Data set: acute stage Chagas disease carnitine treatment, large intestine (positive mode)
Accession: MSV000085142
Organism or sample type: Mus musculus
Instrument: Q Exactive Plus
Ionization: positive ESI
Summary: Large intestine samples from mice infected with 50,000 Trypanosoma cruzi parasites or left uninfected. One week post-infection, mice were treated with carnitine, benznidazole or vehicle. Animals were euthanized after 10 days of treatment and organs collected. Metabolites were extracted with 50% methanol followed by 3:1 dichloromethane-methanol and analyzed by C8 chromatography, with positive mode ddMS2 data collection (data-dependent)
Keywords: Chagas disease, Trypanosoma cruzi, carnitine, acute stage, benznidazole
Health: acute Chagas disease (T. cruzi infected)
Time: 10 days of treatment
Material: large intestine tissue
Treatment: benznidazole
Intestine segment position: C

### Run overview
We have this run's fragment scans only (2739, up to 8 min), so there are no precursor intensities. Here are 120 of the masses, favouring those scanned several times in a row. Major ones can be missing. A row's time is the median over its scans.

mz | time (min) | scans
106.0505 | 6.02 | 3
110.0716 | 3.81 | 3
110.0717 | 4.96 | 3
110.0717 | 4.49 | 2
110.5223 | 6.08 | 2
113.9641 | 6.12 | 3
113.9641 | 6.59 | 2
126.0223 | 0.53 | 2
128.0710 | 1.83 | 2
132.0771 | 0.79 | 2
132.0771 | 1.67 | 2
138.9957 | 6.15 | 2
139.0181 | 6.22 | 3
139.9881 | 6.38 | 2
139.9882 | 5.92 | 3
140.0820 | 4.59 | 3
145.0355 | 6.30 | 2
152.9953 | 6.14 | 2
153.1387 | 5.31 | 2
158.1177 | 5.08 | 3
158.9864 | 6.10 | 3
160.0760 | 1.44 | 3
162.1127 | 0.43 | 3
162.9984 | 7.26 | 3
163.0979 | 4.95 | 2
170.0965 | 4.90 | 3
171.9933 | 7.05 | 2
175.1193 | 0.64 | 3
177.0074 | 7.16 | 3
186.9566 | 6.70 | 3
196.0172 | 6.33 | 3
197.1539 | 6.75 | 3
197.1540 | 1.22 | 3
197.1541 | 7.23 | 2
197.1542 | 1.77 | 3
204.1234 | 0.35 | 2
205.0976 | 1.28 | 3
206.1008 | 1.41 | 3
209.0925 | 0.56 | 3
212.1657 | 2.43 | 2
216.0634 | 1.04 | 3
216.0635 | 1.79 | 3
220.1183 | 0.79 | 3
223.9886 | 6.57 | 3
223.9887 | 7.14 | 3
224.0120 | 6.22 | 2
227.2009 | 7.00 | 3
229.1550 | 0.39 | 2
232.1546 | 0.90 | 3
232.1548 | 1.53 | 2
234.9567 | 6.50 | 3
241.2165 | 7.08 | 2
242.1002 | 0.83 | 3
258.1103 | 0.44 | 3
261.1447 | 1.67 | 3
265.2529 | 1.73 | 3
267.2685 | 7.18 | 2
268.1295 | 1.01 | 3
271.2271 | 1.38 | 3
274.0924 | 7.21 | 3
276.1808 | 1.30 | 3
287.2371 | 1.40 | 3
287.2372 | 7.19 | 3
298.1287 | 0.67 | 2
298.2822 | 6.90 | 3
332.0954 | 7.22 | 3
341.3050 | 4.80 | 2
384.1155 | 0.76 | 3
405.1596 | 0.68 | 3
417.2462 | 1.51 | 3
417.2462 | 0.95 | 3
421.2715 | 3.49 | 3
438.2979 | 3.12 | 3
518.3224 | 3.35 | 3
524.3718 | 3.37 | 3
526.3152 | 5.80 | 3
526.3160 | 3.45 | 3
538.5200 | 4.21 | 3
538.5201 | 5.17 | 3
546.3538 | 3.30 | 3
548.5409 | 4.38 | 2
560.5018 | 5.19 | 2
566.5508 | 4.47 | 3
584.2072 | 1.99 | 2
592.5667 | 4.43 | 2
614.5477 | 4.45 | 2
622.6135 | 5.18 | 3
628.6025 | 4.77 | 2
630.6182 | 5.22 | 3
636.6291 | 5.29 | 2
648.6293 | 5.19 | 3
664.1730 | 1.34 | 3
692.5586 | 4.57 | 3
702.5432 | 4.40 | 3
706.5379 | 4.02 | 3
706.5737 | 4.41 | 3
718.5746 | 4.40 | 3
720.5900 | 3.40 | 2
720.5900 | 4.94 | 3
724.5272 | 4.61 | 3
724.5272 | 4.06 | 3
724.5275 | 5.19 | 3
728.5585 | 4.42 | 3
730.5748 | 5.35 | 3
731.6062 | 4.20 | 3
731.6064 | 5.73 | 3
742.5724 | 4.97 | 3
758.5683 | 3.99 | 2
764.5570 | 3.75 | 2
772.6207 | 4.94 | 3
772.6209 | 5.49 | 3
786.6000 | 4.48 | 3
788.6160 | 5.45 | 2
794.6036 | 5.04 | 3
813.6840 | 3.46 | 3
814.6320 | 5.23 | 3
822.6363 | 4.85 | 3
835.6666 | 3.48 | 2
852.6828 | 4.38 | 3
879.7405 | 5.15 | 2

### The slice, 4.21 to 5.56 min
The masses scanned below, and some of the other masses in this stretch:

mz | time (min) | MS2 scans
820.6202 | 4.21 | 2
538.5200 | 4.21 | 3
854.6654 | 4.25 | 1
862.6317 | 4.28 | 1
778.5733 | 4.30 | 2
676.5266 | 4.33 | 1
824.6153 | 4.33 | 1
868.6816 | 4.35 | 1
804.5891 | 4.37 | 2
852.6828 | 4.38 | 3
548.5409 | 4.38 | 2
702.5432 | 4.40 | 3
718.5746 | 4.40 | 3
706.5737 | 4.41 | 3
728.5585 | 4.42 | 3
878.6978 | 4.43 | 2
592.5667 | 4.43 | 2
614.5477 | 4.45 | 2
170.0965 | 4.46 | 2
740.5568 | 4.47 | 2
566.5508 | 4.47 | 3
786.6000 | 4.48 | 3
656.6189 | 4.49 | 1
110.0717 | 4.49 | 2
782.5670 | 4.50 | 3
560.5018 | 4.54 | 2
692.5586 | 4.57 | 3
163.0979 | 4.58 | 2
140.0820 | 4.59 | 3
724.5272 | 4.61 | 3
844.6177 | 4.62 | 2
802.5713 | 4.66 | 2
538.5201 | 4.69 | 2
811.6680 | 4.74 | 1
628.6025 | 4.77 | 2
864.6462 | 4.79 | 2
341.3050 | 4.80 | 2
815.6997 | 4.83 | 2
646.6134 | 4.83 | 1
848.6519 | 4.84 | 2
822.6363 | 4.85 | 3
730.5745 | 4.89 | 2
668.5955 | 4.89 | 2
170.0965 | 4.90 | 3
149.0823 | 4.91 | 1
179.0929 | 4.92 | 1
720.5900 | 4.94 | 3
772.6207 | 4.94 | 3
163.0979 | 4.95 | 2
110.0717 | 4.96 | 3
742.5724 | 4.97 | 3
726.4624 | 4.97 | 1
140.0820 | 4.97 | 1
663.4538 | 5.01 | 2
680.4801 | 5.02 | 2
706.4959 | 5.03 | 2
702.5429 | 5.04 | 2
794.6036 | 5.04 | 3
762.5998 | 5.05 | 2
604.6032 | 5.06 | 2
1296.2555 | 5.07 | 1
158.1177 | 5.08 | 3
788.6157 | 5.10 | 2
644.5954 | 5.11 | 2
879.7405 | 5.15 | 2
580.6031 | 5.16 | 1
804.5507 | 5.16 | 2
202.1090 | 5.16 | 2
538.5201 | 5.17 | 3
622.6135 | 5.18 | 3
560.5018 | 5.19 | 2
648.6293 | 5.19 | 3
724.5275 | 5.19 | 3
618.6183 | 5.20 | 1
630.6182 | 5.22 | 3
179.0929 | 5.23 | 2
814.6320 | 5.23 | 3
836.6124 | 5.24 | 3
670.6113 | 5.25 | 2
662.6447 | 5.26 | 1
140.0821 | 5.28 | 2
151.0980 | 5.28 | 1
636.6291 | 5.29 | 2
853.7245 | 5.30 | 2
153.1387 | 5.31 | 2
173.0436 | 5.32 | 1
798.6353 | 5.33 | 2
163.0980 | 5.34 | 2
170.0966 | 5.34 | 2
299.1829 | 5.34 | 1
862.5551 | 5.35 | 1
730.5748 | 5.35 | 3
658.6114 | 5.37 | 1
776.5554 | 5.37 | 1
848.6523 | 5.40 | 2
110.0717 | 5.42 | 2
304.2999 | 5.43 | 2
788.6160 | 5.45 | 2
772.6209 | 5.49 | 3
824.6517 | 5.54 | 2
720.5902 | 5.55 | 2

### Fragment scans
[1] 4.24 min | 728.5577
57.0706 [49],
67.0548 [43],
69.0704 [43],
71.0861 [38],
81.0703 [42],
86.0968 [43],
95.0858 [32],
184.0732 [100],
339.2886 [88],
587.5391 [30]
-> Ion formula C39H80NNaO7P+; adduct and structure open. (p = 0.95). Class: Glycerophospholipids. This ion alone may not settle the call.
Peak formulas, by exact mass: 587.5391 C37H72NaO3+ | 95.0858 C7H11+ | 86.0968 C5H12N+ | 81.0703 C6H9+ | 71.0861 C5H11+ | 69.0704 C5H9+ | 67.0548 C5H7+ | 57.0706 C4H9+

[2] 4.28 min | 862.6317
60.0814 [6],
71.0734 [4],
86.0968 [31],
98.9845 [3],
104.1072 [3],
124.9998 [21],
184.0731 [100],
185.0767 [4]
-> Fragments are those of a phosphatidylcholine. Mass fits PC 42:6, C50H88NO8P, as [M+H]+. Sum composition; the individual chains are not resolved.
Peak formulas, by exact mass: 184.0731 C5H15NO4P+ | 124.9998 C2H6O4P+ | 86.0968 C5H12N+ | 60.0814 C3H10N+

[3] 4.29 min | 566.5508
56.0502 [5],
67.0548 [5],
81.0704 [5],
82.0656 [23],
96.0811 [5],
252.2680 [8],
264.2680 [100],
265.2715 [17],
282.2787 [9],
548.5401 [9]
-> The fragments point to ceramide: Cer 18:1;O2/18:0, C36H71NO3, [M+H]+. Double-bond positions are not determined.
Peak formulas, by exact mass: 548.5401 C36H70NO2+ loss of H2O | 282.2787 C18H36NO+ | 264.2680 C18H34N+ | 252.2680 C17H34N+ | 96.0811 C6H10N+ | 82.0656 C5H8N+ | 81.0704 C6H9+ | 67.0548 C5H7+ | 56.0502 C3H6N+

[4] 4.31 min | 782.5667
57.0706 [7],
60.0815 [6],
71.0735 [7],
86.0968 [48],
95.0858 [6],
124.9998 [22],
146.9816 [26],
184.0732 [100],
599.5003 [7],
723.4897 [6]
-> Ion formula C42H82NNaO8P+; adduct and structure open. (p = 0.95). Class: Glycerophospholipids.
Peak formulas, by exact mass: 599.5003 C37H68NaO4+ | 146.9816 C2H5NaO4P+ | 95.0858 C7H11+ | 86.0968 C5H12N+ | 60.0815 C3H10N+ | 57.0706 C4H9+

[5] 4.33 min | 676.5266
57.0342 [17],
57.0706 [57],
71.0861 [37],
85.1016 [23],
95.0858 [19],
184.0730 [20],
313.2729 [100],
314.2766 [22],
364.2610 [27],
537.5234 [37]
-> Ion formula C37H75NO7P+; adduct and structure open. (p = 0.98). Class: Glycerophospholipids.
Peak formulas, by exact mass: 537.5234 C35H69O3+ | 364.2610 C18H39NO4P+ | 313.2729 C19H37O3+ | 184.0730 C5H15NO4P+ | 95.0858 C7H11+ | 85.1016 C6H13+ | 71.0861 C5H11+ | 57.0706 C4H9+ | 57.0342 C3H5O+

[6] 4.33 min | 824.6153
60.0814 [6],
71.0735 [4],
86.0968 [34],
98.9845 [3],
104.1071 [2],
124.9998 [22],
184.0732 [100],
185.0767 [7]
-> Ion formula C47H87NO8P+; adduct and structure open. (p = 0.99). Class: Glycerophospholipids.
Peak formulas, by exact mass: 184.0732 C5H15NO4P+ | 124.9998 C2H6O4P+ | 86.0968 C5H12N+ | 60.0814 C3H10N+

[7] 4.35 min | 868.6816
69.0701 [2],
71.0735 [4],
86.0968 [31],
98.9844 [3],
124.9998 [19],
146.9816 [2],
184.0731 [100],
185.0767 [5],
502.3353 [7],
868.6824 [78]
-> Likely formula C50H94NO8P ([M+H]+, ion C50H95NO8P+). (p = 0.93). Class: Glycerophospholipids.
Peak formulas, by exact mass: 868.6824 C50H95NO8P+ precursor | 184.0731 C5H15NO4P+ | 124.9998 C2H6O4P+ | 86.0968 C5H12N+

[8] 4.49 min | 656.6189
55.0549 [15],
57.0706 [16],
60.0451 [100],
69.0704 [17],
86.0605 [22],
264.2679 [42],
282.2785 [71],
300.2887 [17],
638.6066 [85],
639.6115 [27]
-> Likely formula C40H81NO5 ([M+H]+, ion C40H82NO5+). (p = 0.97). Class: Sphingolipids.
Peak formulas, by exact mass: 282.2785 C18H36NO+ | 86.0605 C4H8NO+ | 69.0704 C5H9+ | 60.0451 C2H6NO+ | 57.0706 C4H9+ | 55.0549 C4H7+

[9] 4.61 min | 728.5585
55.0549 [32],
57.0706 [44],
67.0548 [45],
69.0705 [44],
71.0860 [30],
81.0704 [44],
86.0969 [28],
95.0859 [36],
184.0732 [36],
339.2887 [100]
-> Ion formula C39H80NNaO7P+; adduct and structure open. (p = 0.91). Class: Glycerophospholipids. This ion alone may not settle the call.
Peak formulas, by exact mass: 95.0859 C7H11+ | 86.0969 C5H12N+ | 81.0704 C6H9+ | 71.0860 C5H11+ | 69.0705 C5H9+ | 67.0548 C5H7+ | 57.0706 C4H9+ | 55.0549 C4H7+

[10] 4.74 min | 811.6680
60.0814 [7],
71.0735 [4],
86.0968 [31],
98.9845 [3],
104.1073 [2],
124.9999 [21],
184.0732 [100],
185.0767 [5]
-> [M+H]+ of SM 42:3;O2, C47H91N2O6P (rule-based lipid annotation).
Peak formulas, by exact mass: 184.0732 C5H15NO4P+ | 124.9999 C2H6O4P+ | 86.0968 C5H12N+ | 60.0814 C3H10N+

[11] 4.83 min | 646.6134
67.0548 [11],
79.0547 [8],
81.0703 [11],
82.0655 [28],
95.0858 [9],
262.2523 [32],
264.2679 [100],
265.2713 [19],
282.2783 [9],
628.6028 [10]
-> [M+H]+ of Cer 42:3;O2, C42H79NO3 (rule-based lipid annotation). Sum composition; the individual chains are not resolved.
Peak formulas, by exact mass: 628.6028 C42H78NO2+ loss of H2O | 95.0858 C7H11+ | 82.0655 C5H8N+ | 81.0703 C6H9+ | 79.0547 C6H7+ | 67.0548 C5H7+

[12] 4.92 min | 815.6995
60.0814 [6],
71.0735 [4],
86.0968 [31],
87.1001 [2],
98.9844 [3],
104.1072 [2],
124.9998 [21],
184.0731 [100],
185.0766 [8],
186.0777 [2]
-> [M+H]+ of SM 42:1;O2, C47H95N2O6P. (p = 0.94).
Peak formulas, by exact mass: 184.0731 C5H15NO4P+ | 124.9998 C2H6O4P+ | 86.0968 C5H12N+ | 60.0814 C3H10N+

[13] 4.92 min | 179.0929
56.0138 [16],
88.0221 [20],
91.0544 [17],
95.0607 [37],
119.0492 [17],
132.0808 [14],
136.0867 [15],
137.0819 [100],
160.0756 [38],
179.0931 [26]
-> Ion formula C8H11N4O+; adduct and structure open. (p = 0.91).
Chance of each structure for C8H10N4O [M+H]+: 0.07 5-methyl-3-[(4-methylpyrazol-1-yl)methyl]-1,2,4-oxadiazole, Cc1cnn(Cc2noc(C)n2)c1 | 0.05 5-methyl-3-[(5-methylpyrazol-1-yl)methyl]-1,2,4-oxadiazole, Cc1nc(Cn2nccc2C)no1 | 0.88 other
Peak formulas, by exact mass: 179.0931 C8H11N4O+ precursor | 160.0756 C8H8N4+• | 137.0819 C6H9N4+ loss of C2H2O | 136.0867 C7H10N3+ loss of HNCO | 95.0607 C5H7N2+ loss of C3H4N2O | 56.0138 C2H2NO+

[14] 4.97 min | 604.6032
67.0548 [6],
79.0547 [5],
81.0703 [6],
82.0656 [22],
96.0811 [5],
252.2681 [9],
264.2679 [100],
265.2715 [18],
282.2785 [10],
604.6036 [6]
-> Ion formula C40H78NO2+; adduct and structure open. (p = 1.00). Class: Sphingolipids.
Peak formulas, by exact mass: 604.6036 C40H78NO2+ precursor | 282.2785 C18H36NO+ | 264.2679 C18H34N+ | 252.2681 C17H34N+ | 96.0811 C6H10N+ | 82.0656 C5H8N+ | 81.0703 C6H9+ | 79.0547 C6H7+ | 67.0548 C5H7+

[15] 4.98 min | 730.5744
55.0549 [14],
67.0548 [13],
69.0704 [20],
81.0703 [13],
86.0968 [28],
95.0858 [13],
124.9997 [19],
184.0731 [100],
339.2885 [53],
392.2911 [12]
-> Ion formula C41H81NO7P+; adduct and structure open. (p = 0.99). Class: Glycerophospholipids.
Peak formulas, by exact mass: 184.0731 C5H15NO4P+ | 124.9997 C2H6O4P+ | 95.0858 C7H11+ | 86.0968 C5H12N+ | 81.0703 C6H9+ | 69.0704 C5H9+ | 67.0548 C5H7+ | 55.0549 C4H7+

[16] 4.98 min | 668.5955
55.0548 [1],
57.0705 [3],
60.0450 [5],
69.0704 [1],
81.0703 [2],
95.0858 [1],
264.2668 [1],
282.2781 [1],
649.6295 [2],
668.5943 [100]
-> Comes out with scan 11, and the two masses fit one molecule, C42H79NO3, as [M+H]+ there and [M+Na]+ here. [M+Na]+ of Cer 42:3;O2, C42H79NO3. This ion alone may not settle the call. (p = 0.92).
Peak formulas, by exact mass: 668.5943 C42H79NNaO3+ precursor | 264.2668 C16H35NNa+ | 95.0858 C7H11+ | 81.0703 C6H9+ | 69.0704 C5H9+ | 60.0450 C2H6NO+ | 57.0705 C4H9+ | 55.0548 C4H7+

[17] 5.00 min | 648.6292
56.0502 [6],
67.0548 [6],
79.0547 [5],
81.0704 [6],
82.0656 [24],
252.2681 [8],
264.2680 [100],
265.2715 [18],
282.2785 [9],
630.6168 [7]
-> Level 3: Cer 18:1;O2/24:1 | C42H81NO3 | [M+H]+.
Peak formulas, by exact mass: 630.6168 C42H80NO2+ loss of H2O | 282.2785 C18H36NO+ | 264.2680 C18H34N+ | 252.2681 C17H34N+ | 82.0656 C5H8N+ | 81.0704 C6H9+ | 79.0547 C6H7+ | 67.0548 C5H7+ | 56.0502 C3H6N+

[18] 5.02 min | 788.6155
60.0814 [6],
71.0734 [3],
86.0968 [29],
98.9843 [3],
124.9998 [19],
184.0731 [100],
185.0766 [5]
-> Fragments are those of a phosphatidylcholine. Mass fits PC 36:1, C44H86NO8P, as [M+H]+.
Peak formulas, by exact mass: 184.0731 C5H15NO4P+ | 124.9998 C2H6O4P+ | 86.0968 C5H12N+ | 60.0814 C3H10N+

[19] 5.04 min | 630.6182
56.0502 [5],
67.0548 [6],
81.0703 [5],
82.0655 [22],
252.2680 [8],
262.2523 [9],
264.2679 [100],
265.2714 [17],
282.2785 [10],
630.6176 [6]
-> Elutes with scan 17, and the two masses fit one molecule, C42H81NO3, as [M+H]+ there and [M+H-H2O]+ here. That would make the ion C42H80NO2+.
Peak formulas, by exact mass: 630.6176 C42H80NO2+ precursor | 282.2785 C18H36NO+ | 264.2679 C18H34N+ | 262.2523 C18H32N+ | 252.2680 C17H34N+ | 82.0655 C5H8N+ | 81.0703 C6H9+ | 67.0548 C5H7+ | 56.0502 C3H6N+

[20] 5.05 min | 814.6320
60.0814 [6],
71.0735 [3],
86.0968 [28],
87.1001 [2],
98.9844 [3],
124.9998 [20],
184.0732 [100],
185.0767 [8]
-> [M+H]+ of PC 38:2, C46H88NO8P (rule-based lipid annotation).
Peak formulas, by exact mass: 184.0732 C5H15NO4P+ | 124.9998 C2H6O4P+ | 86.0968 C5H12N+ | 60.0814 C3H10N+

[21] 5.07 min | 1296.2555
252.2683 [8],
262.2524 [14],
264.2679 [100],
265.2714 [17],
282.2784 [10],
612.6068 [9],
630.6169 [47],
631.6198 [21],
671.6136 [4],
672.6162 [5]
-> Ion formula C84H163N2O6+; adduct and structure open. (p = 0.90). Class: Sphingolipids.
Peak formulas, by exact mass: 282.2784 C18H36NO+ | 264.2679 C18H34N+ | 262.2524 C18H32N+ | 252.2683 C17H34N+

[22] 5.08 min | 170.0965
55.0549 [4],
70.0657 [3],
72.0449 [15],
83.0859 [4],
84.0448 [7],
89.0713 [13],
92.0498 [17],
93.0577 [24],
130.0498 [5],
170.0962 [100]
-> Ion formula C12H12N+; adduct and structure open. (p = 1.00).
Peak formulas, by exact mass: 170.0962 C12H12N+ precursor | 93.0577 C6H7N+• | 92.0498 C6H6N+ loss of C6H6 | 70.0657 C4H8N+ | 55.0549 C4H7+

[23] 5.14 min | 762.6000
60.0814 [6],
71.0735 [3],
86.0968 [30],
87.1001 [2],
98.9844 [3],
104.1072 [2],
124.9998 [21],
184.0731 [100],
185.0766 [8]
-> [M+H]+ of PC 34:0, C42H84NO8P (rule-based lipid annotation).
Peak formulas, by exact mass: 184.0731 C5H15NO4P+ | 124.9998 C2H6O4P+ | 86.0968 C5H12N+ | 60.0814 C3H10N+

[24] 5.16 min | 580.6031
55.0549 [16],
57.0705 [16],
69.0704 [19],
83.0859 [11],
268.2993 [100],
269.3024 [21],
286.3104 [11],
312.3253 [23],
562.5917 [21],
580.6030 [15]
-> Likely formula C38H77NO2 ([M+H]+, ion C38H78NO2+). (p = 0.92).
Chance of each structure for C38H77NO2 [M+H]+: 0.28 N-[(2S,3R)-3-hydroxyoctadecan-2-yl]icosanamide, CCCCCCCCCCCCCCCCCCCC(=O)NC(C)C(O)CCCCCCCCCCCCCCC | 0.07 N-(1-hydroxyoctadecan-2-yl)icosanamide, CCCCCCCCCCCCCCCCCCCC(=O)NC(CO)CCCCCCCCCCCCCCCC | 0.65 other
Peak formulas, by exact mass: 580.6030 C38H78NO2+ precursor | 562.5917 C38H76NO+ loss of H2O | 312.3253 C20H42NO+ | 286.3104 C18H40NO+ | 268.2993 C18H38N+ | 83.0859 C6H11+ | 69.0704 C5H9+ | 57.0705 C4H9+ | 55.0549 C4H7+

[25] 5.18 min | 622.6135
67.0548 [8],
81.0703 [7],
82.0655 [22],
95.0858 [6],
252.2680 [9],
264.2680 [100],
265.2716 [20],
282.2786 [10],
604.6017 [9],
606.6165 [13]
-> The fragments point to ceramide: Cer 18:1;O2/22:0, C40H79NO3, [M+H]+.
Peak formulas, by exact mass: 604.6017 C40H78NO2+ loss of H2O | 282.2786 C18H36NO+ | 264.2680 C18H34N+ | 252.2680 C17H34N+ | 95.0858 C7H11+ | 82.0655 C5H8N+ | 81.0703 C6H9+ | 67.0548 C5H7+

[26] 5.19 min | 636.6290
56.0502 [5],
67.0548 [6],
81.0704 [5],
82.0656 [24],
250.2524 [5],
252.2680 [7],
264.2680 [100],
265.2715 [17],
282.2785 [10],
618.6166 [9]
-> Fragments are those of a ceramide. Mass fits Cer 18:1;O2/23:0, C41H81NO3, as [M+H]+. Double-bond positions are not determined.
Peak formulas, by exact mass: 282.2785 C18H36NO+ | 264.2680 C18H34N+ | 252.2680 C17H34N+ | 250.2524 C17H32N+ | 82.0656 C5H8N+ | 81.0704 C6H9+ | 67.0548 C5H7+ | 56.0502 C3H6N+

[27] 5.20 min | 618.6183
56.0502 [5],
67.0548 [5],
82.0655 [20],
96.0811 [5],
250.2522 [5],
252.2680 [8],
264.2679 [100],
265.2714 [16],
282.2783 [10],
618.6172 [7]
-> Fragments are those of a ceramide. Mass fits Cer 18:1;O2/23:0, C41H81NO3, as [M+H-H2O]+. Double-bond positions are not determined.
Peak formulas, by exact mass: 618.6172 C41H80NO2+ precursor | 264.2679 C18H34N+ | 252.2680 C17H34N+ | 96.0811 C6H10N+ | 82.0655 C5H8N+ | 67.0548 C5H7+ | 56.0502 C3H6N+

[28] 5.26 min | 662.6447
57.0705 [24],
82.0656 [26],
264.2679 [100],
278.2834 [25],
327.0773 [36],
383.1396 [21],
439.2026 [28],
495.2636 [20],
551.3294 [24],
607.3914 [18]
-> Lipid: Cer 18:1;O2/25:1 (C43H83NO3, [M+H]+). Double-bond positions are not determined.
Peak formulas, by exact mass: 264.2679 C18H34N+ | 82.0656 C5H8N+ | 57.0705 C4H9+

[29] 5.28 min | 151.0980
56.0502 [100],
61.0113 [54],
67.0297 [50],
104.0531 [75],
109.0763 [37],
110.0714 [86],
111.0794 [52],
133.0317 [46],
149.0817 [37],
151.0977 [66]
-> Ion formula C7H11N4+; adduct and structure open. (p = 0.92).
Peak formulas, by exact mass: 151.0977 C7H11N4+ precursor | 110.0714 C5H8N3+ loss of C2H3N | 109.0763 C6H9N2+ loss of CH2N2 | 67.0297 C3H3N2+ loss of C4H8N2 | 56.0502 C3H6N+ loss of C4H5N3

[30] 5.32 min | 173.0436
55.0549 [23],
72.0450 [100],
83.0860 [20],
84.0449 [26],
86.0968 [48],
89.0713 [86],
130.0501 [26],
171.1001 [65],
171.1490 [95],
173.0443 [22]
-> Tentative composition C6H6N4NaO+. This ion alone may not settle the call. Some main peaks are unassigned, so the spectrum may be mixed.

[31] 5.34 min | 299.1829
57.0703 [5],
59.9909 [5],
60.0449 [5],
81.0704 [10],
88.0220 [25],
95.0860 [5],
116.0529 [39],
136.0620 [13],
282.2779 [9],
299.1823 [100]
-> Fragments with one fitting formula: 136.0620 C5H6N5+, 95.0860 C7H11+, 81.0704 C6H9+, 60.0449 C2H6NO+, 57.0703 C4H9+. Commonly read as 136.0620 (protonated adenine), though other structures fit.

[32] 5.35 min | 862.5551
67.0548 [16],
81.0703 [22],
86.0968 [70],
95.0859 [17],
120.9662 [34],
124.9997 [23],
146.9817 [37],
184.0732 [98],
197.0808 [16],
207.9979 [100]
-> Fragments with one fitting formula: 95.0859 C7H11+, 86.0968 C5H12N+, 81.0703 C6H9+, 67.0548 C5H7+.

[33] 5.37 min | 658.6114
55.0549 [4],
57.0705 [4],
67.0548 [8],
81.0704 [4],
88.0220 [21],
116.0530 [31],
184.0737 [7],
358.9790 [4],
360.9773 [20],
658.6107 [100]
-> Elutes with scan 26, and together they fit one molecule, C41H81NO3, as [M+H]+ there and [M+Na]+ here. That would make the ion C41H81NNaO3+.

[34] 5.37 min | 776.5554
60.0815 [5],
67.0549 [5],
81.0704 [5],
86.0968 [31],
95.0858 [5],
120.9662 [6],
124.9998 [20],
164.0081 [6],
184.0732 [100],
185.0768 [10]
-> Tentative composition C45H79NO7P+.
Peak formulas, by exact mass: 184.0732 C5H15NO4P+ | 124.9998 C2H6O4P+ | 95.0858 C7H11+ | 86.0968 C5H12N+ | 81.0704 C6H9+ | 67.0549 C5H7+ | 60.0815 C3H10N+

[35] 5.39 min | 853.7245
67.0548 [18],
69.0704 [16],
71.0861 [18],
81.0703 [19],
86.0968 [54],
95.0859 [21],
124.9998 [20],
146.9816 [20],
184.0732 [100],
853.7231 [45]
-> Fragments with one fitting formula: 95.0859 C7H11+, 86.0968 C5H12N+, 81.0703 C6H9+, 71.0861 C5H11+, 69.0704 C5H9+, 67.0548 C5H7+.

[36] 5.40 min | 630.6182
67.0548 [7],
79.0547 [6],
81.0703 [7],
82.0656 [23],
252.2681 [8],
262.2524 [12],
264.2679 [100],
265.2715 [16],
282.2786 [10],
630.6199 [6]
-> This mass peaks at the same time as that of scan 17, and together they fit one molecule, C42H81NO3, as [M+H]+ there and [M+H-H2O]+ here. Cer 18:1;O2/24:1, C42H81NO3, [M+H-H2O]+; ceramide by its class-specific fragments. Double-bond positions are not determined.
Peak formulas, by exact mass: 630.6199 C42H80NO2+ precursor | 282.2786 C18H36NO+ | 264.2679 C18H34N+ | 262.2524 C18H32N+ | 252.2681 C17H34N+ | 82.0656 C5H8N+ | 81.0703 C6H9+ | 79.0547 C6H7+ | 67.0548 C5H7+

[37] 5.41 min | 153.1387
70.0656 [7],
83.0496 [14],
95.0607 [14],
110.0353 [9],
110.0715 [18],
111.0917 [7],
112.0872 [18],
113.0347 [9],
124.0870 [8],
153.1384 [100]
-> Tentative composition C9H17N2+. A better scan would help confirm this.

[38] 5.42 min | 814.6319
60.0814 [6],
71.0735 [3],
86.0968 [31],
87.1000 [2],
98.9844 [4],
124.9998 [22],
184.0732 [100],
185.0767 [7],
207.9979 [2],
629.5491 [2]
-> Lipid: PC 38:2 (C46H88NO8P, [M+H]+). Only the total of carbons and double bonds is known.
Peak formulas, by exact mass: 184.0732 C5H15NO4P+ | 124.9998 C2H6O4P+ | 86.0968 C5H12N+ | 60.0814 C3H10N+

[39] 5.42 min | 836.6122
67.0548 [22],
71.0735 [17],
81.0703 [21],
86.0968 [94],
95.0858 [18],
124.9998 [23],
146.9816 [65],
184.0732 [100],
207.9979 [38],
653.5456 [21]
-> This mass peaks at the same time as that of scan 20, and the two masses fit one molecule, C46H88NO8P, as [M+H]+ there and [M+Na]+ here. From this scan alone: Fragments with one fitting formula: 95.0858 C7H11+, 86.0968 C5H12N+, 81.0703 C6H9+, 67.0548 C5H7+.

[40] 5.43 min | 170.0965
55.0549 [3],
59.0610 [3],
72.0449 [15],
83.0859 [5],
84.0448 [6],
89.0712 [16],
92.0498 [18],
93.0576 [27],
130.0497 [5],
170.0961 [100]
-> Ion formula C12H12N+; adduct and structure open. (p = 1.00).
Peak formulas, by exact mass: 170.0961 C12H12N+ precursor | 93.0576 C6H7N+• | 92.0498 C6H6N+ loss of C6H6 | 55.0549 C4H7+

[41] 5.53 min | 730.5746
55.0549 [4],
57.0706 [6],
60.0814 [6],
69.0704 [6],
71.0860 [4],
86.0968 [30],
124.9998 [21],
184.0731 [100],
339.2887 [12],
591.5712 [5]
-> Ion formula C41H81NO7P+; adduct and structure open. (p = 0.99). Class: Glycerophospholipids.
Peak formulas, by exact mass: 591.5712 C39H75O3+ | 339.2887 C21H39O3+ | 184.0731 C5H15NO4P+ | 124.9998 C2H6O4P+ | 86.0968 C5H12N+ | 71.0860 C5H11+ | 69.0704 C5H9+ | 60.0814 C3H10N+ | 57.0706 C4H9+ | 55.0549 C4H7+

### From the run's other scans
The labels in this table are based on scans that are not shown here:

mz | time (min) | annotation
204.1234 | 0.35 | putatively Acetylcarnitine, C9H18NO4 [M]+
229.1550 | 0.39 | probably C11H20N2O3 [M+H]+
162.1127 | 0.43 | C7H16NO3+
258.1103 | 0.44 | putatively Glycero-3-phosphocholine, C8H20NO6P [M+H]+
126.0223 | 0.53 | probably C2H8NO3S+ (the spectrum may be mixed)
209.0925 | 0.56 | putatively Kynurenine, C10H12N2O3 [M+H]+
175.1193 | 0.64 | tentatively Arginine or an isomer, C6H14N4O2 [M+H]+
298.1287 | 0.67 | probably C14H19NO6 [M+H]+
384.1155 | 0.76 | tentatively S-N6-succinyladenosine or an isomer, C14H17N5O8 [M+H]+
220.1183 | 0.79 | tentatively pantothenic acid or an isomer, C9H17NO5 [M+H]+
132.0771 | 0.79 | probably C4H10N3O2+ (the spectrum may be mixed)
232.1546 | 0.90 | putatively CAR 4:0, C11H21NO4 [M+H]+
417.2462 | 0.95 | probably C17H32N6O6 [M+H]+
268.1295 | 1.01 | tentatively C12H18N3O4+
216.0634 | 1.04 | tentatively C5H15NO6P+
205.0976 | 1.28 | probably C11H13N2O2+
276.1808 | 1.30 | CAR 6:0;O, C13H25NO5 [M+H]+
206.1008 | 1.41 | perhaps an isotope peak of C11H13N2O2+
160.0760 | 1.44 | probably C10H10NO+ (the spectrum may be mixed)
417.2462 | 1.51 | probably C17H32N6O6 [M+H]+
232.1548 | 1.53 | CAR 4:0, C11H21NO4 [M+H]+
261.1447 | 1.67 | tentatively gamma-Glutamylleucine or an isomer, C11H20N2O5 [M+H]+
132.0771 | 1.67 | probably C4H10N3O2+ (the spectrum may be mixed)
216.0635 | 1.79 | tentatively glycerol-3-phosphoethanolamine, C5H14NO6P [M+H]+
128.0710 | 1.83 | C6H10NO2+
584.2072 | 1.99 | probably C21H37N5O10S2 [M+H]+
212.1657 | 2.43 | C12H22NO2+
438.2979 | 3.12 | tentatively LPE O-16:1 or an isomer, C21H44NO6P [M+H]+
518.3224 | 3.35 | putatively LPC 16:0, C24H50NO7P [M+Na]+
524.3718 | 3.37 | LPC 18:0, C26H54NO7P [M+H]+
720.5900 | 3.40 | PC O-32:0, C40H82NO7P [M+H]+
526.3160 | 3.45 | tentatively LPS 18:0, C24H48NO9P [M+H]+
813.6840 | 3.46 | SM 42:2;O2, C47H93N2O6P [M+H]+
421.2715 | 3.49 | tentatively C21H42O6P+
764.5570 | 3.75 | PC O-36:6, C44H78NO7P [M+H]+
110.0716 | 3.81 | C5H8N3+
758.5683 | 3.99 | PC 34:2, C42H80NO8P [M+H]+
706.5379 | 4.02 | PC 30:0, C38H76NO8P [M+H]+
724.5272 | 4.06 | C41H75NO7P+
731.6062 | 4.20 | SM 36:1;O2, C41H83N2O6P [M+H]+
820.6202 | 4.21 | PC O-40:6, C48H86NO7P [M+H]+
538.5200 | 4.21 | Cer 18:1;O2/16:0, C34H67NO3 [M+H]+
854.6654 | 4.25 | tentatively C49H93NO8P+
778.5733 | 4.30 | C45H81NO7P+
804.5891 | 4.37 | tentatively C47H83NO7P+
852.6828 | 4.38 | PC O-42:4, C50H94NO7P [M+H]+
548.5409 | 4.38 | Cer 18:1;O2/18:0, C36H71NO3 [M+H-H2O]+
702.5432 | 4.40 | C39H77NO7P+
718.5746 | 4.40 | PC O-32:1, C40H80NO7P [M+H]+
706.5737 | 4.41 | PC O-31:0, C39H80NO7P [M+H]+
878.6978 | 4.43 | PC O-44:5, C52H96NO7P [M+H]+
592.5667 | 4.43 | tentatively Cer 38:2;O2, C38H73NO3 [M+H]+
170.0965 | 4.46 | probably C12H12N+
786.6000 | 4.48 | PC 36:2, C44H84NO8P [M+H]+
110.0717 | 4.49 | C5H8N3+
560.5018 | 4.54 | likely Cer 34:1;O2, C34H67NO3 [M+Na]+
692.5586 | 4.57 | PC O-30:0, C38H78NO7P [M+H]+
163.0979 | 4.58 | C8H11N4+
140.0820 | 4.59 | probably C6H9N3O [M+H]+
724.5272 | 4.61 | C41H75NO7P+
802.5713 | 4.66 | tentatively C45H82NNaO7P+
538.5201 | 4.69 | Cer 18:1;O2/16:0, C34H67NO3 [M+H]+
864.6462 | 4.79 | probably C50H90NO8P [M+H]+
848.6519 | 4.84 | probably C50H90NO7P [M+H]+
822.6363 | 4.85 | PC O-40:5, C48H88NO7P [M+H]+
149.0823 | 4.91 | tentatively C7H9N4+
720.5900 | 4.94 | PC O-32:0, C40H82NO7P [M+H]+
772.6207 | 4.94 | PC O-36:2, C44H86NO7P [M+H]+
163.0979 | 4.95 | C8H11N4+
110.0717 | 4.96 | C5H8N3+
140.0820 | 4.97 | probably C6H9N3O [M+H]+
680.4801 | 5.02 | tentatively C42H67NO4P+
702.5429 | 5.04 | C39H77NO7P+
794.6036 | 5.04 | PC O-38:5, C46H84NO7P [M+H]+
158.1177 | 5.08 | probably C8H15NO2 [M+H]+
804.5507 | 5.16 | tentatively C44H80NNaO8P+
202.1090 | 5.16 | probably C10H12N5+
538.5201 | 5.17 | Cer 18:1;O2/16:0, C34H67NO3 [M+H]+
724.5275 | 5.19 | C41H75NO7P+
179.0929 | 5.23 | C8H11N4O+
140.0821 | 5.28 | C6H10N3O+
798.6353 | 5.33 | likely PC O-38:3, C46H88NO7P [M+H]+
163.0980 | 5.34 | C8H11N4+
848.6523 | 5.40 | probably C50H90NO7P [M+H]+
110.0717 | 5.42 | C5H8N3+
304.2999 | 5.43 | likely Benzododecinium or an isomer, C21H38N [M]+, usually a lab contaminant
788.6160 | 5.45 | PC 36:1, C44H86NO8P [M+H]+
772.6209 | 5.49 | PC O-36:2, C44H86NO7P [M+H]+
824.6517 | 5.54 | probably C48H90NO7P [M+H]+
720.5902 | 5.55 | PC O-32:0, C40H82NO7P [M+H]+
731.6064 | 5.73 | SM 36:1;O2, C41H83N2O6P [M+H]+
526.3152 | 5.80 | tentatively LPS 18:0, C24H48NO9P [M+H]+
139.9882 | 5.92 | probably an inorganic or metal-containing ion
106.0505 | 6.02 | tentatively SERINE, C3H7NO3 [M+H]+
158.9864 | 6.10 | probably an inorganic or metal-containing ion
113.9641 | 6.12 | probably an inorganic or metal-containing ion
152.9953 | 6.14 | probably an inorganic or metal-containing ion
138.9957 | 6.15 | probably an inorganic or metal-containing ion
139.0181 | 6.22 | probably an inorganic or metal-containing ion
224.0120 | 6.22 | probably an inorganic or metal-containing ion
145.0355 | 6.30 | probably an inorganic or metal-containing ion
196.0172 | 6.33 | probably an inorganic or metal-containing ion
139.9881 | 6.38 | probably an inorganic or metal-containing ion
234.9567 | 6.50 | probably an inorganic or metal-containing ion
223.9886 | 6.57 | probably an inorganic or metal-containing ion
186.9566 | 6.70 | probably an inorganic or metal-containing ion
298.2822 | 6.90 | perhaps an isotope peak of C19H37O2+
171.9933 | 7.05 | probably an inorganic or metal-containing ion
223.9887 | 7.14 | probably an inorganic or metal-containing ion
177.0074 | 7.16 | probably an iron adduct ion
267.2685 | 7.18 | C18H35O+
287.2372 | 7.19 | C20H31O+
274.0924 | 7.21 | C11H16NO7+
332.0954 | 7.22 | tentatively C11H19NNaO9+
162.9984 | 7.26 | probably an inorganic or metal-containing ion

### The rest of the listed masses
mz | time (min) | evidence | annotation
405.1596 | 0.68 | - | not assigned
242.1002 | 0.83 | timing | probably [M+Na]+ of the molecule that gives 220.1183 (tentatively pantothenic acid or an isomer)
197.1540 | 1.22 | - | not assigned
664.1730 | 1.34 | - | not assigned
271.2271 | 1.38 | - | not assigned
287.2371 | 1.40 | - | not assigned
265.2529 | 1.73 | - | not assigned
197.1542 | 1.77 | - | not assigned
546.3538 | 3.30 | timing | probably [M+Na]+ of the molecule that gives 524.3718 (LPC 18:0)
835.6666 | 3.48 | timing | probably [M+Na]+ of the molecule that gives 813.6840 (SM 42:2;O2)
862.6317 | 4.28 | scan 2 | PC 42:6, C50H88NO8P [M+H]+
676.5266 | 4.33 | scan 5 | C37H75NO7P+
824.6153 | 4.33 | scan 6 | C47H87NO8P+
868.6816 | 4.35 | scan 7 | probably C50H94NO8P [M+H]+
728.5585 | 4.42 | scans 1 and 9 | probably C39H80NNaO7P+
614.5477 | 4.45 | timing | probably [M+Na]+ of the molecule that gives 592.5667 (tentatively Cer 38:2;O2)
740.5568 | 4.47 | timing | probably [M+Na]+ of the molecule that gives 718.5746 (PC O-32:1)
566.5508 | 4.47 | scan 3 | Cer 18:1;O2/18:0, C36H71NO3 [M+H]+
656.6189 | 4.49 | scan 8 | probably C40H81NO5 [M+H]+
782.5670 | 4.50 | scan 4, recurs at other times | C42H82NNaO8P+ (perhaps background, or a peak's tail)
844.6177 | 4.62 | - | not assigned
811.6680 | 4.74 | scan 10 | SM 42:3;O2, C47H91N2O6P [M+H]+
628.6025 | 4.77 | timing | probably [M+H-H2O]+ of the molecule that gives 646.6134 (Cer 42:3;O2)
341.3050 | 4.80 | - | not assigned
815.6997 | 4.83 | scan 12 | SM 42:1;O2, C47H95N2O6P [M+H]+
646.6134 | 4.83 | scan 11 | Cer 42:3;O2, C42H79NO3 [M+H]+
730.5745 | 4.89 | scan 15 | C41H81NO7P+
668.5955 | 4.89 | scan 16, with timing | probably [M+Na]+ of the molecule that gives 646.6134 (Cer 42:3;O2)
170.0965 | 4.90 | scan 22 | C12H12N+
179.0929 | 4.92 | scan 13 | C8H11N4O+
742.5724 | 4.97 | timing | probably [M+Na]+ of the molecule that gives 720.5900 (PC O-32:0)
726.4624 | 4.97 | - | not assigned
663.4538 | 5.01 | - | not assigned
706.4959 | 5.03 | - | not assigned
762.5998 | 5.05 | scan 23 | PC 34:0, C42H84NO8P [M+H]+
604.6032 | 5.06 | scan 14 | C40H78NO2+
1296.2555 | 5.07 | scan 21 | C84H163N2O6+
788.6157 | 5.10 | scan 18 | PC 36:1, C44H86NO8P [M+H]+
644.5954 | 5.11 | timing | probably [M+Na]+ of the molecule that gives 622.6135 (Cer 18:1;O2/22:0)
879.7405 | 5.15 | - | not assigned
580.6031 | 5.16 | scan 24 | probably C38H77NO2 [M+H]+
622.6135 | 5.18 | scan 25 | Cer 18:1;O2/22:0, C40H79NO3 [M+H]+
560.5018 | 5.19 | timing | probably [M+Na]+ of the molecule that gives 538.5201 (Cer 18:1;O2/16:0)
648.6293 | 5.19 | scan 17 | Cer 18:1;O2/24:1, C42H81NO3 [M+H]+
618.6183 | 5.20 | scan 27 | Cer 18:1;O2/23:0, C41H81NO3 [M+H-H2O]+
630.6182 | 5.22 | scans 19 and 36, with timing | probably [M+H-H2O]+ of the molecule that gives 648.6293 (Cer 18:1;O2/24:1)
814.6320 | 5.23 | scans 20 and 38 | PC 38:2, C46H88NO8P [M+H]+
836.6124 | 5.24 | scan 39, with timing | probably [M+Na]+ of the molecule that gives 814.6320 (PC 38:2)
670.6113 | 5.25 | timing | probably [M+Na]+ of the molecule that gives 648.6293 (Cer 18:1;O2/24:1)
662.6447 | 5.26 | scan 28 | Cer 18:1;O2/25:1, C43H83NO3 [M+H]+
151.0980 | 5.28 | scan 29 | C7H11N4+
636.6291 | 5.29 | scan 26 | Cer 18:1;O2/23:0, C41H81NO3 [M+H]+
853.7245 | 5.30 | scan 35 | not assigned
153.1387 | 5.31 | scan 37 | tentatively C9H17N2+
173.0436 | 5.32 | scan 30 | tentatively C6H6N4NaO+ (the spectrum may be mixed)
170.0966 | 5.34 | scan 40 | C12H12N+
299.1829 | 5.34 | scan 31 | not assigned
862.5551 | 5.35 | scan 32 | not assigned
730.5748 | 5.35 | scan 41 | C41H81NO7P+
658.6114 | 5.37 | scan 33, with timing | probably [M+Na]+ of the molecule that gives 636.6291 (Cer 18:1;O2/23:0)
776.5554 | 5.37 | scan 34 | tentatively C45H79NO7P+
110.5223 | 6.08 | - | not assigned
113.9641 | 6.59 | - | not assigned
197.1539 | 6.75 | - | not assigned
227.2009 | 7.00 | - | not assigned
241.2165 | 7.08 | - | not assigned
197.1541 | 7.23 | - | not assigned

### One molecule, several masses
- At 0.79 min, 2 masses probably come from one molecule, tentatively pantothenic acid or an isomer (C9H17NO5): 220.1183 [M+H]+ and 242.1002 [M+Na]+.
- At 3.37 min, 2 masses probably come from one molecule, LPC 18:0 (C26H54NO7P): 524.3718 [M+H]+ and 546.3538 [M+Na]+.
- At 3.46 min, 2 masses probably come from one molecule, SM 42:2;O2 (C47H93N2O6P): 813.6840 [M+H]+ and 835.6666 [M+Na]+.
- At 4.40 min, 2 masses probably come from one molecule, PC O-32:1 (C40H80NO7P): 718.5746 [M+H]+ and 740.5568 [M+Na]+.
- At 4.43 min, 2 masses probably come from one molecule, tentatively Cer 38:2;O2 (C38H73NO3): 592.5667 [M+H]+ and 614.5477 [M+Na]+.
- At 4.83 min, 3 masses probably come from one molecule, Cer 42:3;O2 (C42H79NO3): 646.6134 [M+H]+, 668.5955 [M+Na]+ and 628.6025 [M+H-H2O]+.
- At 4.94 min, 2 masses probably come from one molecule, PC O-32:0 (C40H82NO7P): 720.5900 [M+H]+ and 742.5724 [M+Na]+.
- At 5.17 min, 2 masses probably come from one molecule, Cer 18:1;O2/16:0 (C34H67NO3): 538.5201 [M+H]+ and 560.5018 [M+Na]+.
- At 5.18 min, 2 masses probably come from one molecule, Cer 18:1;O2/22:0 (C40H79NO3): 622.6135 [M+H]+ and 644.5954 [M+Na]+.
- At 5.19 min, 3 masses probably come from one molecule, Cer 18:1;O2/24:1 (C42H81NO3): 648.6293 [M+H]+, 670.6113 [M+Na]+ and 630.6182 [M+H-H2O]+.
- At 5.23 min, 2 masses probably come from one molecule, PC 38:2 (C46H88NO8P): 814.6320 [M+H]+ and 836.6124 [M+Na]+.
- At 5.29 min, 2 masses probably come from one molecule, Cer 18:1;O2/23:0 (C41H81NO3): 636.6291 [M+H]+ and 658.6114 [M+Na]+.